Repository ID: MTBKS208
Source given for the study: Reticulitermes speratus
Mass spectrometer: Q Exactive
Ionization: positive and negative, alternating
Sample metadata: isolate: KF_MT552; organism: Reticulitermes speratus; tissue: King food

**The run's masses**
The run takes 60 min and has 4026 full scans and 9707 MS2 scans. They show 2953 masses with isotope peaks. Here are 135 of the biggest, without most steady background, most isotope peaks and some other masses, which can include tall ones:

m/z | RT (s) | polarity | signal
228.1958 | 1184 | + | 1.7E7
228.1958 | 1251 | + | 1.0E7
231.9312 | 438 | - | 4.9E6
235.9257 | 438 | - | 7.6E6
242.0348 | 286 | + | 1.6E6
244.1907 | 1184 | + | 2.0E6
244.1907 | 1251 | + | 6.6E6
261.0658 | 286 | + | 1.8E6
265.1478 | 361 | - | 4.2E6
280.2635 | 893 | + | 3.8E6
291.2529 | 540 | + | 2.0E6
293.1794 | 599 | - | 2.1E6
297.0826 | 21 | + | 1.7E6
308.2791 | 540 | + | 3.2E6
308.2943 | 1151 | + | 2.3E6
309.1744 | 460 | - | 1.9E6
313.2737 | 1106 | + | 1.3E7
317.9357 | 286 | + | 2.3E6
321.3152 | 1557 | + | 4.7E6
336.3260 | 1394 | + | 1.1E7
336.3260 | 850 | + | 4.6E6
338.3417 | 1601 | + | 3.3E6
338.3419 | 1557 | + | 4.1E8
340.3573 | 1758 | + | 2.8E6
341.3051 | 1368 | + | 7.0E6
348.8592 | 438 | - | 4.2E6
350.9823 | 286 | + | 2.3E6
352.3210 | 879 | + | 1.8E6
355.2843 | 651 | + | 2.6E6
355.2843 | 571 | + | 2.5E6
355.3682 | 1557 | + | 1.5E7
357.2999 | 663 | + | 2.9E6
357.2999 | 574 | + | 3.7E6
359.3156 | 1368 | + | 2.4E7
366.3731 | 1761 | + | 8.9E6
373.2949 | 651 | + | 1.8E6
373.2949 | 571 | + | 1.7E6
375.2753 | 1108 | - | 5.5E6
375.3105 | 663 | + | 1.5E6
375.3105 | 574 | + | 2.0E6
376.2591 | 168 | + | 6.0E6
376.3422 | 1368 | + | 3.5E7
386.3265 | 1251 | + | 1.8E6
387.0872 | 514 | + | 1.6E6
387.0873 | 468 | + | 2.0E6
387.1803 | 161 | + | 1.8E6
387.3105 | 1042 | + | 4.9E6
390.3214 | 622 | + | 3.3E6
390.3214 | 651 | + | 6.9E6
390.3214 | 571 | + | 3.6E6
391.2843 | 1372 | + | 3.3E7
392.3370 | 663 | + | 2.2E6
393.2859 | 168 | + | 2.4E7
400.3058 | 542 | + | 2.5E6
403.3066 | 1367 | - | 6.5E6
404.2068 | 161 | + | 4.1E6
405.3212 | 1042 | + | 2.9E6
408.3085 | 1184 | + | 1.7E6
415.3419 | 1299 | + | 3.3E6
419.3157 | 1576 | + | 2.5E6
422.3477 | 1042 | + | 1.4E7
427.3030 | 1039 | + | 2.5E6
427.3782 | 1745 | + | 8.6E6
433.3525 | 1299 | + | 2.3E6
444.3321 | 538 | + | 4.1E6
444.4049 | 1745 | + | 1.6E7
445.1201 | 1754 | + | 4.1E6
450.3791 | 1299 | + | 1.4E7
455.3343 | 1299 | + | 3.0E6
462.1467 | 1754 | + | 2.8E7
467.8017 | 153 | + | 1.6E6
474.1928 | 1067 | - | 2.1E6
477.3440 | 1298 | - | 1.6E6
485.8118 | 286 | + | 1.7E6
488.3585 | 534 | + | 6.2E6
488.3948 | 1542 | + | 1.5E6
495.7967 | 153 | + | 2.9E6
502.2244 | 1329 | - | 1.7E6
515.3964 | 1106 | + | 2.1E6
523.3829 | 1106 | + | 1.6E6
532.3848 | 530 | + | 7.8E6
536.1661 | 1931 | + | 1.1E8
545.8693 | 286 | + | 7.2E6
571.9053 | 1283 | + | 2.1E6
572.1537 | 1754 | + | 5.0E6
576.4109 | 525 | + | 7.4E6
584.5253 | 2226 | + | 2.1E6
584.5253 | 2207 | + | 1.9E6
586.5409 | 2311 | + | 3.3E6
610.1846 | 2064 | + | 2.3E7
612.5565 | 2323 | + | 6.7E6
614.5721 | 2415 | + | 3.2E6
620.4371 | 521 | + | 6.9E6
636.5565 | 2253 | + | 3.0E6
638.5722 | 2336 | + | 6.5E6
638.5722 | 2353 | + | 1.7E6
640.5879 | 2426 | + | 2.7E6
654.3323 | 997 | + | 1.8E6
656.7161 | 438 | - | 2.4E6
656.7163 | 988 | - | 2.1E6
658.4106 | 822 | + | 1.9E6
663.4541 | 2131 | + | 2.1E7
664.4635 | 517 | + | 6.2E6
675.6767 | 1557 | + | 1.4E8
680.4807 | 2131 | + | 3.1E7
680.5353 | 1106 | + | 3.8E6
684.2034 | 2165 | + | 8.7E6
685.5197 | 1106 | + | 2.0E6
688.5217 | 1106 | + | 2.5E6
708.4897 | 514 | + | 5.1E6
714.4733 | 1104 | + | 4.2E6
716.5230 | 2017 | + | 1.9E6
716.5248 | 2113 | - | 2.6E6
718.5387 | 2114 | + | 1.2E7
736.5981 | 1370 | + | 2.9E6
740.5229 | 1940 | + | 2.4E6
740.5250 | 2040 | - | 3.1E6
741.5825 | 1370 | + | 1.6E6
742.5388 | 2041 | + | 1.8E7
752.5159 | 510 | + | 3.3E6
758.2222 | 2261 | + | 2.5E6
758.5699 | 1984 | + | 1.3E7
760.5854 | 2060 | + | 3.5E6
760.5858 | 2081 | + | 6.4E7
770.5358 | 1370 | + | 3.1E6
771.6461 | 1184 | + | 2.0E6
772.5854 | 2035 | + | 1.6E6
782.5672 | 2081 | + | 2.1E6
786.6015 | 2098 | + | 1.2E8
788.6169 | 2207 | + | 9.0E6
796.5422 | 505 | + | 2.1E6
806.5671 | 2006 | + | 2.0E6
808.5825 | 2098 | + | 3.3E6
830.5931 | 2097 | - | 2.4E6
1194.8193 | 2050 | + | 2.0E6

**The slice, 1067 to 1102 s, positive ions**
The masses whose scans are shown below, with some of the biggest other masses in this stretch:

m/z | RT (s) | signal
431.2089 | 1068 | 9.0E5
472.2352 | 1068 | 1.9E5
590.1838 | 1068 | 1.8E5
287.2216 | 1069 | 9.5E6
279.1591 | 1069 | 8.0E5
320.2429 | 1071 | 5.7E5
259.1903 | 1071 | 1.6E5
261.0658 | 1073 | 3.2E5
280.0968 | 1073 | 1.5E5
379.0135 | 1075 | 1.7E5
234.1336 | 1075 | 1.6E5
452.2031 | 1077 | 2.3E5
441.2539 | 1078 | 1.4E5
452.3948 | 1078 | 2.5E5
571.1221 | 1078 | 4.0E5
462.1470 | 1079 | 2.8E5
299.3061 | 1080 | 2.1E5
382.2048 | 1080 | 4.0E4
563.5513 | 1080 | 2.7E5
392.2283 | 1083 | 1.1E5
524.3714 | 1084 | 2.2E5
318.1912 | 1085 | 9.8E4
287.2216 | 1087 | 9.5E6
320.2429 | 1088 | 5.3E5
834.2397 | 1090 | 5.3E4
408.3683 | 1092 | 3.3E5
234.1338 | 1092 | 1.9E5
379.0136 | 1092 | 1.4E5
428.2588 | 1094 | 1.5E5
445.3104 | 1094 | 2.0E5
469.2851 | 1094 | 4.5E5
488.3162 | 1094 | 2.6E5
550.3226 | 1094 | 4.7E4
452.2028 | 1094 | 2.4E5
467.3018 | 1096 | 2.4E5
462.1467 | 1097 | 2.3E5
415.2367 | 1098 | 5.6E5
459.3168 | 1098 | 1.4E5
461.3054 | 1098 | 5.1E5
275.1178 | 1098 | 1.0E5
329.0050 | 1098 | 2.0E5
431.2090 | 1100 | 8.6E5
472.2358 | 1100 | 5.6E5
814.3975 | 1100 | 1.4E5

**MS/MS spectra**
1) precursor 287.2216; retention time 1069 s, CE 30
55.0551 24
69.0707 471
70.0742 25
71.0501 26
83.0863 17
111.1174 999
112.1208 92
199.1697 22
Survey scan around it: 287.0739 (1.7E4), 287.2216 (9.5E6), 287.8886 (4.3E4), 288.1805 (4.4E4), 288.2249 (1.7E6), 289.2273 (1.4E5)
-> 2,2,4-Trimethyl-1,3-pentadienol diisobutyrate, CC(C)C(=O)OCC(C)(C)C(OC(=O)C(C)C)C(C)C; C16H30O4, [M+H]+. No standard was run. Confidence 0.93. Class: Carboxylic acids and derivatives.
Ranked candidates for C16H30O4 [M+H]+:
2,2,4-Trimethyl-1,3-pentadienol diisobutyrate, CC(C)C(=O)OCC(C)(C)C(OC(=O)C(C)C)C(C)C 0.93
something else 0.07
Assigned peaks:
69.0707: C5H9+
111.1174: C8H15+

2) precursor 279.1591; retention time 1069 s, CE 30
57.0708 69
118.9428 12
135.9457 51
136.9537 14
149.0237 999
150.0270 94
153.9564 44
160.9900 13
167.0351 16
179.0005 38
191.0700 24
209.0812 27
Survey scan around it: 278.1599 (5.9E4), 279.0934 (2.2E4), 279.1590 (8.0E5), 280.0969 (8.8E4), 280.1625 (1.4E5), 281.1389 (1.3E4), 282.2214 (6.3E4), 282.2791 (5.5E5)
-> [M+H]+ of C16H22O4; a weak lead is Dibutyl phthalate, CCCCOC(=O)c1ccccc1C(=O)OCCCC or something close to it. Confidence 0.55. Class: Benzene and substituted derivatives.
Assigned peaks:
57.0708: C4H9+
149.0237: C8H5O3+

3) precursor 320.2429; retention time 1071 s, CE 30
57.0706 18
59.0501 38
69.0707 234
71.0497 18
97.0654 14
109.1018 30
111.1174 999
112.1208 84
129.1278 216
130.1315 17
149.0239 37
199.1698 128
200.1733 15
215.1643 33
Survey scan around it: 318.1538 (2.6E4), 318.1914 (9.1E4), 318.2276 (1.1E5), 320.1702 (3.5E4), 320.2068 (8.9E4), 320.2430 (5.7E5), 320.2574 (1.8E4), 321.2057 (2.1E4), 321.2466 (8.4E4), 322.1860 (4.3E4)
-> Ion C16H34NO5+, likely [M+NH4]+ of C16H30O5; structure open. Confidence 0.96.
Assigned peaks:
69.0707: C5H9+
111.1174: C8H15+
129.1278: C8H17O+
199.1698: C12H23O2+

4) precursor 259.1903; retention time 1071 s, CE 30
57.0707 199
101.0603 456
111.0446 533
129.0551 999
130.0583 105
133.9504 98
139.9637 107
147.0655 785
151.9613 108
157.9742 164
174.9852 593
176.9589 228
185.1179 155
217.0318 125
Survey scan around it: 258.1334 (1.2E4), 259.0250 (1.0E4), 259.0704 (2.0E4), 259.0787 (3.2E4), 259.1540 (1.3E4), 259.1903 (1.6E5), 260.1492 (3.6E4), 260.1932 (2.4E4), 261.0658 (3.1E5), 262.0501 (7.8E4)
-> Ion C14H27O4+, likely [M+H]+ of C14H26O4; structure open. Confidence 0.96. Class: Fatty Acyls.
Assigned peaks:
57.0707: C4H9+
101.0603: C5H9O2+
111.0446: C6H7O2+
129.0551: C6H9O3+
147.0655: C6H11O4+
185.1179: C10H17O3+ loss of C4H10O

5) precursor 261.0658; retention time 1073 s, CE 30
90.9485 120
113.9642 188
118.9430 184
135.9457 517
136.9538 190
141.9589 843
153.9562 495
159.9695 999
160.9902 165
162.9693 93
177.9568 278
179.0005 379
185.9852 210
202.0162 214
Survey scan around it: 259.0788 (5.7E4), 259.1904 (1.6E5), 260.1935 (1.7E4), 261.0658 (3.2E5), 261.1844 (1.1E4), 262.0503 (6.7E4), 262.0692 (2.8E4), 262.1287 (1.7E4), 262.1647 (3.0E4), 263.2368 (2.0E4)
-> Reads as iron adduct ion (FeC9H19NO4+). Confidence 0.83.

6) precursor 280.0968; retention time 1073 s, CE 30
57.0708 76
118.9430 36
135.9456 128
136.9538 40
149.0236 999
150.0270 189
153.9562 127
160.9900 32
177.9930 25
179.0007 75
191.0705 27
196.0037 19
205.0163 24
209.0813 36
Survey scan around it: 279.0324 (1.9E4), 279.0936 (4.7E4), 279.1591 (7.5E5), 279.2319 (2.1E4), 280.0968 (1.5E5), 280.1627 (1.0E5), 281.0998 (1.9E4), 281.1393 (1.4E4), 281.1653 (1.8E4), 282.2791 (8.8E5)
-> Tentative formulas, best first: C17H14NO3+ 0.51. If right, neutral C17H13NO3, [M+H]+.

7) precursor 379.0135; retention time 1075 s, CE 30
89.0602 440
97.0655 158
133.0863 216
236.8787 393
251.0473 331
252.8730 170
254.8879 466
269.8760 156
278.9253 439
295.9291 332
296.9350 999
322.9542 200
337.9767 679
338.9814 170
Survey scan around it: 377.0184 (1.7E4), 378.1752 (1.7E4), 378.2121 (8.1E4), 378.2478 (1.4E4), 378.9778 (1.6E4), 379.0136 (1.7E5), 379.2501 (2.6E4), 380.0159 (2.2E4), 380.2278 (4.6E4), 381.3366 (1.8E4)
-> Reads as inorganic or metal-containing ion. Confidence 0.80.

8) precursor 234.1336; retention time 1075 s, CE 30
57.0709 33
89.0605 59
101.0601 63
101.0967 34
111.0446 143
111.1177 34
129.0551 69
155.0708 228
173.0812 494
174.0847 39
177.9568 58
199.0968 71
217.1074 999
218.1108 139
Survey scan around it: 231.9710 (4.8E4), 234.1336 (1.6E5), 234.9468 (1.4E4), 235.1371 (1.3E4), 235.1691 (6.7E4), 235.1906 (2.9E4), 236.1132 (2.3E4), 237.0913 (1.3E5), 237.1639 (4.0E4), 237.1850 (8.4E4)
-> The ion is C10H20NO5+. Confidence 1.00.
Assigned peaks:
89.0605: C4H9O2+
101.0601: C5H9O2+
111.0446: C6H7O2+
129.0551: C6H9O3+
155.0708: C8H11O3+
173.0812: C8H13O4+ loss of C2H7NO
199.0968: C10H15O4+ loss of H2O + NH3
217.1074: C10H17O5+ loss of NH3

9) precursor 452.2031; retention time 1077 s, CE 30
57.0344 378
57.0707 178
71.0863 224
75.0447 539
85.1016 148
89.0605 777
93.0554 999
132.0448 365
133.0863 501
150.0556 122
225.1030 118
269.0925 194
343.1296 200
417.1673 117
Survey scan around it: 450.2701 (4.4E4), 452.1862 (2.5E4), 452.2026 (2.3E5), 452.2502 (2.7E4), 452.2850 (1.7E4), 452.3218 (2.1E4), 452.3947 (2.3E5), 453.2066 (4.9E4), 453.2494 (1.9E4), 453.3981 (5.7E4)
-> Ion C21H30N3O8+, likely [M+NH4]+ of C21H26N2O8; structure open. Confidence 0.89. Class: Benzene and substituted derivatives. The spectrum may be mixed.
Ranked candidates for C21H26N2O8 [M+NH4]+:
O=C(Nc1ccc(Cc2ccc(NC(=O)OCC(O)CO)cc2)cc1)OCC(O)CO (in silico) 0.21
O=C(Nc1ccc(Cc2ccc(NC(=O)OC(CO)CO)cc2)cc1)OC(CO)CO 0.06
something else 0.73
Assigned peaks:
57.0344: C3H5O+
57.0707: C4H9+
71.0863: C5H11+
75.0447: C3H7O2+
85.1016: C6H13+
89.0605: C4H9O2+
93.0554: C3H9O3+
132.0448: C8H6NO+
133.0863: C6H13O3+
150.0556: C8H8NO2+
225.1030: C14H13N2O+
343.1296: C18H19N2O5+
417.1673: C21H25N2O7+ loss of H2O + NH3

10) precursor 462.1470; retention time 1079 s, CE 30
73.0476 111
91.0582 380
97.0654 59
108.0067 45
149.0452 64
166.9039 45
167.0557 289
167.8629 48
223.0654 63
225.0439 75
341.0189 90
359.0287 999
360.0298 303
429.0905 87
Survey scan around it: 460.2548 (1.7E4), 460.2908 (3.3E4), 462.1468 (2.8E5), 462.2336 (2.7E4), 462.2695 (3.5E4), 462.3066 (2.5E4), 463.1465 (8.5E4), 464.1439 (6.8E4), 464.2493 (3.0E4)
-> Reads as siloxane background ion. Confidence 0.95.

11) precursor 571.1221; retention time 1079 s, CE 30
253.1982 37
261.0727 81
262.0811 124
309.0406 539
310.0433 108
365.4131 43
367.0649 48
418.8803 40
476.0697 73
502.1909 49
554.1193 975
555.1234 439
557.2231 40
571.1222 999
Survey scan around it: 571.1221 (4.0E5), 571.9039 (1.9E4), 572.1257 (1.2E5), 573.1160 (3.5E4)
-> Best ion formula, uncertain: C36H27OS3+. Confidence 0.61.
Ranked candidates for C36H26OS3 [M+H]+:
O=S(c1ccc(-c2ccc(Sc3ccccc3)cc2)cc1)c1ccc(-c2ccc(Sc3ccccc3)cc2)cc1 (in silico) 0.15
something else 0.85
Assigned peaks:
262.0811: C18H14S+•
309.0406: C18H13OS2+
367.0649: C21H19S3+
554.1193: C36H26S3+•
571.1222: precursor

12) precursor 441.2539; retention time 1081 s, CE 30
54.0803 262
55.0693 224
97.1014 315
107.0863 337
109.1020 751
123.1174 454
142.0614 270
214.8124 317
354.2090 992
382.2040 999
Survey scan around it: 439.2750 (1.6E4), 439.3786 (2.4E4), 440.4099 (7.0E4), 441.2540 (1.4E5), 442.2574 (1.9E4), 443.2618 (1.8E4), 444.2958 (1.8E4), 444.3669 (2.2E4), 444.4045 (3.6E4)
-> Unknown.

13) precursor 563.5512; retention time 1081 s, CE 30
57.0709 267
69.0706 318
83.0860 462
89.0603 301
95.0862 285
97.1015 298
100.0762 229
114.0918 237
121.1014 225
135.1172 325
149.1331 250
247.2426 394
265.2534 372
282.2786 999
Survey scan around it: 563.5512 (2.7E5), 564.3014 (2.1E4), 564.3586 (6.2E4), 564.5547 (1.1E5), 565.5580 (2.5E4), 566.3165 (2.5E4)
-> The ion is C36H71N2O2+. Confidence 1.00. Class: Fatty Acyls.
Assigned peaks:
57.0709: C4H9+
69.0706: C5H9+
83.0860: C6H11+
95.0862: C7H11+
97.1015: C7H13+
100.0762: C5H10NO+
114.0918: C6H12NO+
121.1014: C9H13+
135.1172: C10H15+
149.1331: C11H17+
247.2426: C18H31+
265.2534: C18H33O+

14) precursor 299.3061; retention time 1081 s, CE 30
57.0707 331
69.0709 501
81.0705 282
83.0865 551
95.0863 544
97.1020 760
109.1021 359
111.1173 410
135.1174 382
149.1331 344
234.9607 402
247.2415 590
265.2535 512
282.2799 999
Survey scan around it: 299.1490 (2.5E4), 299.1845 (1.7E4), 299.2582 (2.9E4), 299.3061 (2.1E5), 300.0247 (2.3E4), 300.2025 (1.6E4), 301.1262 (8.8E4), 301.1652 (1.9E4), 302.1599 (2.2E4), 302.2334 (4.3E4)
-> Ion C18H39N2O+, likely [M+H]+ of C18H38N2O; structure open. Confidence 0.90. Class: Fatty Acyls.
Assigned peaks:
57.0707: C4H9+
69.0709: C5H9+
81.0705: C6H9+
83.0865: C6H11+
95.0863: C7H11+
97.1020: C7H13+
109.1021: C8H13+
111.1173: C8H15+
135.1174: C10H15+
149.1331: C11H17+
282.2799: C18H36NO+ loss of NH3

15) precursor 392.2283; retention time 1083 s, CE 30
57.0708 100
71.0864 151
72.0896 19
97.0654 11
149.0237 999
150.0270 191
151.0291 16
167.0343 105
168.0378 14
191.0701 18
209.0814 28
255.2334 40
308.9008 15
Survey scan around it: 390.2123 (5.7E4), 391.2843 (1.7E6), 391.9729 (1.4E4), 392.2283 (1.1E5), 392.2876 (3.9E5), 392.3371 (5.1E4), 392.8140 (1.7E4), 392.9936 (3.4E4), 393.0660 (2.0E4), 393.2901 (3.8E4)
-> Best ion formula, uncertain: C18H34NO8+. The call may need more than this one scan. Confidence 0.72. The spectrum may be mixed.
Assigned peaks:
57.0708: C4H9+
71.0864: C5H11+
149.0237: C8H5O3+
167.0343: C8H7O4+

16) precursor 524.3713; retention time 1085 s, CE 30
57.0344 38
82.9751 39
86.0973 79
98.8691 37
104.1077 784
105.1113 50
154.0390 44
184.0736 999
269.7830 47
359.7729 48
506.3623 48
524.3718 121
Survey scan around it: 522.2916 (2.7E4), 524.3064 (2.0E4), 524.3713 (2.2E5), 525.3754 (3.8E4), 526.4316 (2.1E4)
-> Fragments are those of a lysophosphatidylcholine. Mass fits LPC 18:0, C26H54NO7P, as [M+H]+. Branching and the place of the chain on the backbone are not determined.
Assigned peaks:
86.0973: C5H12N+
104.1077: C5H14NO+
184.0736: C5H15NO4P+
506.3623: C26H53NO6P+ loss of H2O
524.3718: precursor

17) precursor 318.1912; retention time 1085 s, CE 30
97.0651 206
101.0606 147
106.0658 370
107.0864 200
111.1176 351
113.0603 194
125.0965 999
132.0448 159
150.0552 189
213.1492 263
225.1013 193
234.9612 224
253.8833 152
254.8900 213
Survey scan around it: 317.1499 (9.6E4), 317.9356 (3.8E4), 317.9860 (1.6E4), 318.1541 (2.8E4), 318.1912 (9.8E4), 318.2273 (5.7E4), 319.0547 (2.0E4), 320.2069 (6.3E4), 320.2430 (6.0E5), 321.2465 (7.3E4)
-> Best ion formula, uncertain: C15H28NO6+. Confidence 0.78. The spectrum may be mixed.
Assigned peaks:
97.0651: C6H9O+
101.0606: C5H9O2+
107.0864: C8H11+
111.1176: C8H15+
113.0603: C6H9O2+
125.0965: C8H13O+
150.0552: C8H8NO2+
213.1492: C12H21O3+

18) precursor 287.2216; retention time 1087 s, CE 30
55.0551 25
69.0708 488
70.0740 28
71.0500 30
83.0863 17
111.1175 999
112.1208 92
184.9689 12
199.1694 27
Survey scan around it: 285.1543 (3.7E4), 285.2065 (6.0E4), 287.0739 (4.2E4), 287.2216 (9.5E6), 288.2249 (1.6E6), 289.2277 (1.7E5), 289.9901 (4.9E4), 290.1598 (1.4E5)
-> 2,2,4-Trimethyl-1,3-pentadienol diisobutyrate, CC(C)C(=O)OCC(C)(C)C(OC(=O)C(C)C)C(C)C; C16H30O4, [M+H]+. No standard was run. Confidence 0.93. Class: Carboxylic acids and derivatives.
Ranked candidates for C16H30O4 [M+H]+:
2,2,4-Trimethyl-1,3-pentadienol diisobutyrate, CC(C)C(=O)OCC(C)(C)C(OC(=O)C(C)C)C(C)C 0.93
something else 0.07
Assigned peaks:
69.0708: C5H9+
111.1175: C8H15+

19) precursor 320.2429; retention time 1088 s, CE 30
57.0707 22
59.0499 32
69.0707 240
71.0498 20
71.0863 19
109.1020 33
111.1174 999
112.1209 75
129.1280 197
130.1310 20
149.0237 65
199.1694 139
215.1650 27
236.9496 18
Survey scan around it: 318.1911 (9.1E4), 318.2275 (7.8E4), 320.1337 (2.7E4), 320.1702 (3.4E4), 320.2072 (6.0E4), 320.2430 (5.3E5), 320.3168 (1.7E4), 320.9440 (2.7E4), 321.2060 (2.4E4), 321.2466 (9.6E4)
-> Ion C16H34NO5+, likely [M+NH4]+ of C16H30O5; structure open. Confidence 0.95.
Assigned peaks:
69.0707: C5H9+
111.1174: C8H15+
129.1280: C8H17O+
199.1694: C12H23O2+

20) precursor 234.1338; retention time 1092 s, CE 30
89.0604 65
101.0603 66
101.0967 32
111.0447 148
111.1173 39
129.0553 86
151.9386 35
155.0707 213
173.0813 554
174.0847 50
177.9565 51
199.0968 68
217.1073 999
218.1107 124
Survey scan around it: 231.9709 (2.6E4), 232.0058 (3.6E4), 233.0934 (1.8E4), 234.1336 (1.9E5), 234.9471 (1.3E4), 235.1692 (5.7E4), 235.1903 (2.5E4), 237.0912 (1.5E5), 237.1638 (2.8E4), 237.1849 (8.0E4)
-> The ion is C10H20NO5+. Confidence 1.00.
Assigned peaks:
89.0604: C4H9O2+
101.0603: C5H9O2+
111.0447: C6H7O2+
129.0553: C6H9O3+
155.0707: C8H11O3+
173.0813: C8H13O4+ loss of C2H7NO
199.0968: C10H15O4+ loss of H2O + NH3
217.1073: C10H17O5+ loss of NH3

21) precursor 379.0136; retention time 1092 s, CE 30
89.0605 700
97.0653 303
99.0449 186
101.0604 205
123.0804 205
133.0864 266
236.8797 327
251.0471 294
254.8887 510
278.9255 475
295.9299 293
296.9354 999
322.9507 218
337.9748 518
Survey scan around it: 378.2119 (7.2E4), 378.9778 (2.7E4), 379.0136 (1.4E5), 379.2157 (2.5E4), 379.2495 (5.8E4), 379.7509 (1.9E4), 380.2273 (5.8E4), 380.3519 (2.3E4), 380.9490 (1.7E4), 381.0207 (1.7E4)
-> Reads as inorganic or metal-containing ion. Confidence 0.80.

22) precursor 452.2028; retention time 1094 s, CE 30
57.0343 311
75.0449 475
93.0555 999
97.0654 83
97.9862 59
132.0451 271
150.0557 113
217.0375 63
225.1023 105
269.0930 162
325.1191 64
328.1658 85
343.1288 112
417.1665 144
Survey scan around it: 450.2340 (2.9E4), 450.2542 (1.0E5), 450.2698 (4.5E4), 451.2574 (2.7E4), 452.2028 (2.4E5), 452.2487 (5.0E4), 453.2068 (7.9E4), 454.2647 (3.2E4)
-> Ion C21H30N3O8+, likely [M+NH4]+ of C21H26N2O8; structure open. Confidence 0.91. Class: Benzene and substituted derivatives.
Ranked candidates for C21H26N2O8 [M+NH4]+:
O=C(Nc1ccc(Cc2ccc(NC(=O)OCC(O)CO)cc2)cc1)OCC(O)CO (in silico) 0.21
O=C(Nc1ccc(Cc2ccc(NC(=O)OC(CO)CO)cc2)cc1)OC(CO)CO 0.06
something else 0.73
Assigned peaks:
57.0343: C3H5O+
75.0449: C3H7O2+
93.0555: C3H9O3+
97.0654: C6H9O+
132.0451: C8H6NO+
150.0557: C8H8NO2+
225.1023: C14H13N2O+
325.1191: C18H17N2O4+
328.1658: C18H22N3O3+
417.1665: C21H25N2O7+ loss of H2O + NH3

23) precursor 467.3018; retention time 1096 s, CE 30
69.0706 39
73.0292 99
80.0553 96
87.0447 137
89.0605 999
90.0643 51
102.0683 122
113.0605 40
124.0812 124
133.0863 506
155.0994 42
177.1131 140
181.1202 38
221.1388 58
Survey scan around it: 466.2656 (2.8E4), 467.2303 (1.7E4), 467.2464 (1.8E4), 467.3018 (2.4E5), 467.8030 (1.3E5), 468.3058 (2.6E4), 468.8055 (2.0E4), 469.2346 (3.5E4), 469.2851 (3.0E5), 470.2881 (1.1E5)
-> Unknown.

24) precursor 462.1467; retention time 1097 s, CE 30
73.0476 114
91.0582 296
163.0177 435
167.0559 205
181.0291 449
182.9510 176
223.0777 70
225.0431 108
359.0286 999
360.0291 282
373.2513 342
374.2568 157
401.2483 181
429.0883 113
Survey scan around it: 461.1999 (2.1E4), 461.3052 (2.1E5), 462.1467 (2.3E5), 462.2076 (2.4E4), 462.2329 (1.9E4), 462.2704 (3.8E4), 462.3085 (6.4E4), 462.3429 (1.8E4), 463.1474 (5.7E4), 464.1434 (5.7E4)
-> Reads as siloxane background ion. This scan alone may not settle the call. Confidence 0.93.

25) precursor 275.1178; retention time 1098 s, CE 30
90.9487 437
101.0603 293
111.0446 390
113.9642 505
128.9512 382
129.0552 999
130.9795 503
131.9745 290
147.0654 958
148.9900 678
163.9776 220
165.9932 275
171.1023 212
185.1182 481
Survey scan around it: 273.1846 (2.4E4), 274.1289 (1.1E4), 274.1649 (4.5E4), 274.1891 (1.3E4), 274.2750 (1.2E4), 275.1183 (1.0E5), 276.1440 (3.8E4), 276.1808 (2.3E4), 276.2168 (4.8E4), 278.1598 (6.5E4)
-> Reads as iron adduct ion (FeC11H25NO3+). Confidence 0.91.

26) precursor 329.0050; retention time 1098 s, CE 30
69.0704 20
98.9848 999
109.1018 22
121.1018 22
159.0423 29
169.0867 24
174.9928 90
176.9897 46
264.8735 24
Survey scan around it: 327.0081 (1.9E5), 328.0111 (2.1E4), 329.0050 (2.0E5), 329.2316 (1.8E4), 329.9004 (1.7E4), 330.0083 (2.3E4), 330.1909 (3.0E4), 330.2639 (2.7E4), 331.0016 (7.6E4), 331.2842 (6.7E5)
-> Reads as inorganic or metal-containing ion. This scan alone may not settle the call. Confidence 0.78.

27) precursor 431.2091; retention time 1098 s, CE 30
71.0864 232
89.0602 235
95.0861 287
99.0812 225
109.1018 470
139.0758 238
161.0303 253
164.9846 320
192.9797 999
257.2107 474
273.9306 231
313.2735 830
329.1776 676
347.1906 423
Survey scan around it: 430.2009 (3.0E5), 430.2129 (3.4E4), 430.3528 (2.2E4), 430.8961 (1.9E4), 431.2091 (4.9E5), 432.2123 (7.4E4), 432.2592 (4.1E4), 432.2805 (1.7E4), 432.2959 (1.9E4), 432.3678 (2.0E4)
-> Unassigned.

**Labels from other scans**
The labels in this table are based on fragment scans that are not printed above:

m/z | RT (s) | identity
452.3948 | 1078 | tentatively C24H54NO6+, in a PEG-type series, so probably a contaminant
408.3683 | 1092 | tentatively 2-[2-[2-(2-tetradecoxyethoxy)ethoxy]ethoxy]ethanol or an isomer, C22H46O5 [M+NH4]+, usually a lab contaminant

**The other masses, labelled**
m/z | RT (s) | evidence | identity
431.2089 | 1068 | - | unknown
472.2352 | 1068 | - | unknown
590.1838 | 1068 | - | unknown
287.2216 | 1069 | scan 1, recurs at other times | 2,2,4-Trimethyl-1,3-pentadienol diisobutyrate, C16H30O4 [M+H]+, usually a lab contaminant (perhaps background, or a peak's tail)
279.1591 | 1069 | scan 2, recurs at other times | tentatively Dibutyl phthalate or an isomer, C16H22O4 [M+H]+, usually a lab contaminant (perhaps background, or a peak's tail)
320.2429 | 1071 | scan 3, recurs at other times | probably C16H30O5 [M+NH4]+ (perhaps background, or a peak's tail)
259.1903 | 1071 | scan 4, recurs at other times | probably C14H26O4 [M+H]+ (perhaps background, or a peak's tail)
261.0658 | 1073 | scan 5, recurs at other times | probably an iron adduct ion (perhaps background, or a peak's tail)
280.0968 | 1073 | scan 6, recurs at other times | unknown (perhaps background, or a peak's tail)
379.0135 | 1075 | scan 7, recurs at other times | probably an inorganic or metal-containing ion (perhaps background, or a peak's tail)
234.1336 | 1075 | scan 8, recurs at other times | C10H20NO5+ (perhaps background, or a peak's tail)
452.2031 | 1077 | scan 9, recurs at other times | probably C21H26N2O8 [M+NH4]+ (the spectrum may be mixed) (perhaps background, or a peak's tail)
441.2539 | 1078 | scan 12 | unknown
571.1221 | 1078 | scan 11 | tentatively C36H27OS3+
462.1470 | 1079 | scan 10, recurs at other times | probably a siloxane background ion (perhaps background, or a peak's tail)
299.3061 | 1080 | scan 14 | probably C18H38N2O [M+H]+
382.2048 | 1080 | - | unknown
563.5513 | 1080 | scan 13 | C36H71N2O2+
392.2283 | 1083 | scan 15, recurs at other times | tentatively C18H34NO8+ (the spectrum may be mixed) (perhaps background, or a peak's tail)
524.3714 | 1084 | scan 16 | LPC 18:0, C26H54NO7P [M+H]+
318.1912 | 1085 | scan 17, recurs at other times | tentatively C15H28NO6+ (the spectrum may be mixed) (perhaps background, or a peak's tail)
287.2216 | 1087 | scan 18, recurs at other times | 2,2,4-Trimethyl-1,3-pentadienol diisobutyrate, C16H30O4 [M+H]+, usually a lab contaminant (perhaps background, or a peak's tail)
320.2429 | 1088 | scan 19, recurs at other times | probably C16H30O5 [M+NH4]+ (perhaps background, or a peak's tail)
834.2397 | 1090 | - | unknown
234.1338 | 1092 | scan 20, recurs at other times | C10H20NO5+ (perhaps background, or a peak's tail)
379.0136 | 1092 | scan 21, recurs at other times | probably an inorganic or metal-containing ion (perhaps background, or a peak's tail)
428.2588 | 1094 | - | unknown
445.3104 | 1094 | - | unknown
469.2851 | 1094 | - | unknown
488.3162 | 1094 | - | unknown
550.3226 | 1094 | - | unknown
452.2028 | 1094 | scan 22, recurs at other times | probably C21H26N2O8 [M+NH4]+ (perhaps background, or a peak's tail)
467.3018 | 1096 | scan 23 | unknown
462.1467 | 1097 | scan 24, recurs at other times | probably a siloxane background ion (perhaps background, or a peak's tail)
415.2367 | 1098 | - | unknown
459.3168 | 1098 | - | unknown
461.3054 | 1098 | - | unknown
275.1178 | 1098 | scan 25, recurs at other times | probably an iron adduct ion (perhaps background, or a peak's tail)
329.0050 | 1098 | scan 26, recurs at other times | probably an inorganic or metal-containing ion (perhaps background, or a peak's tail)
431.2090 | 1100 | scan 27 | unknown
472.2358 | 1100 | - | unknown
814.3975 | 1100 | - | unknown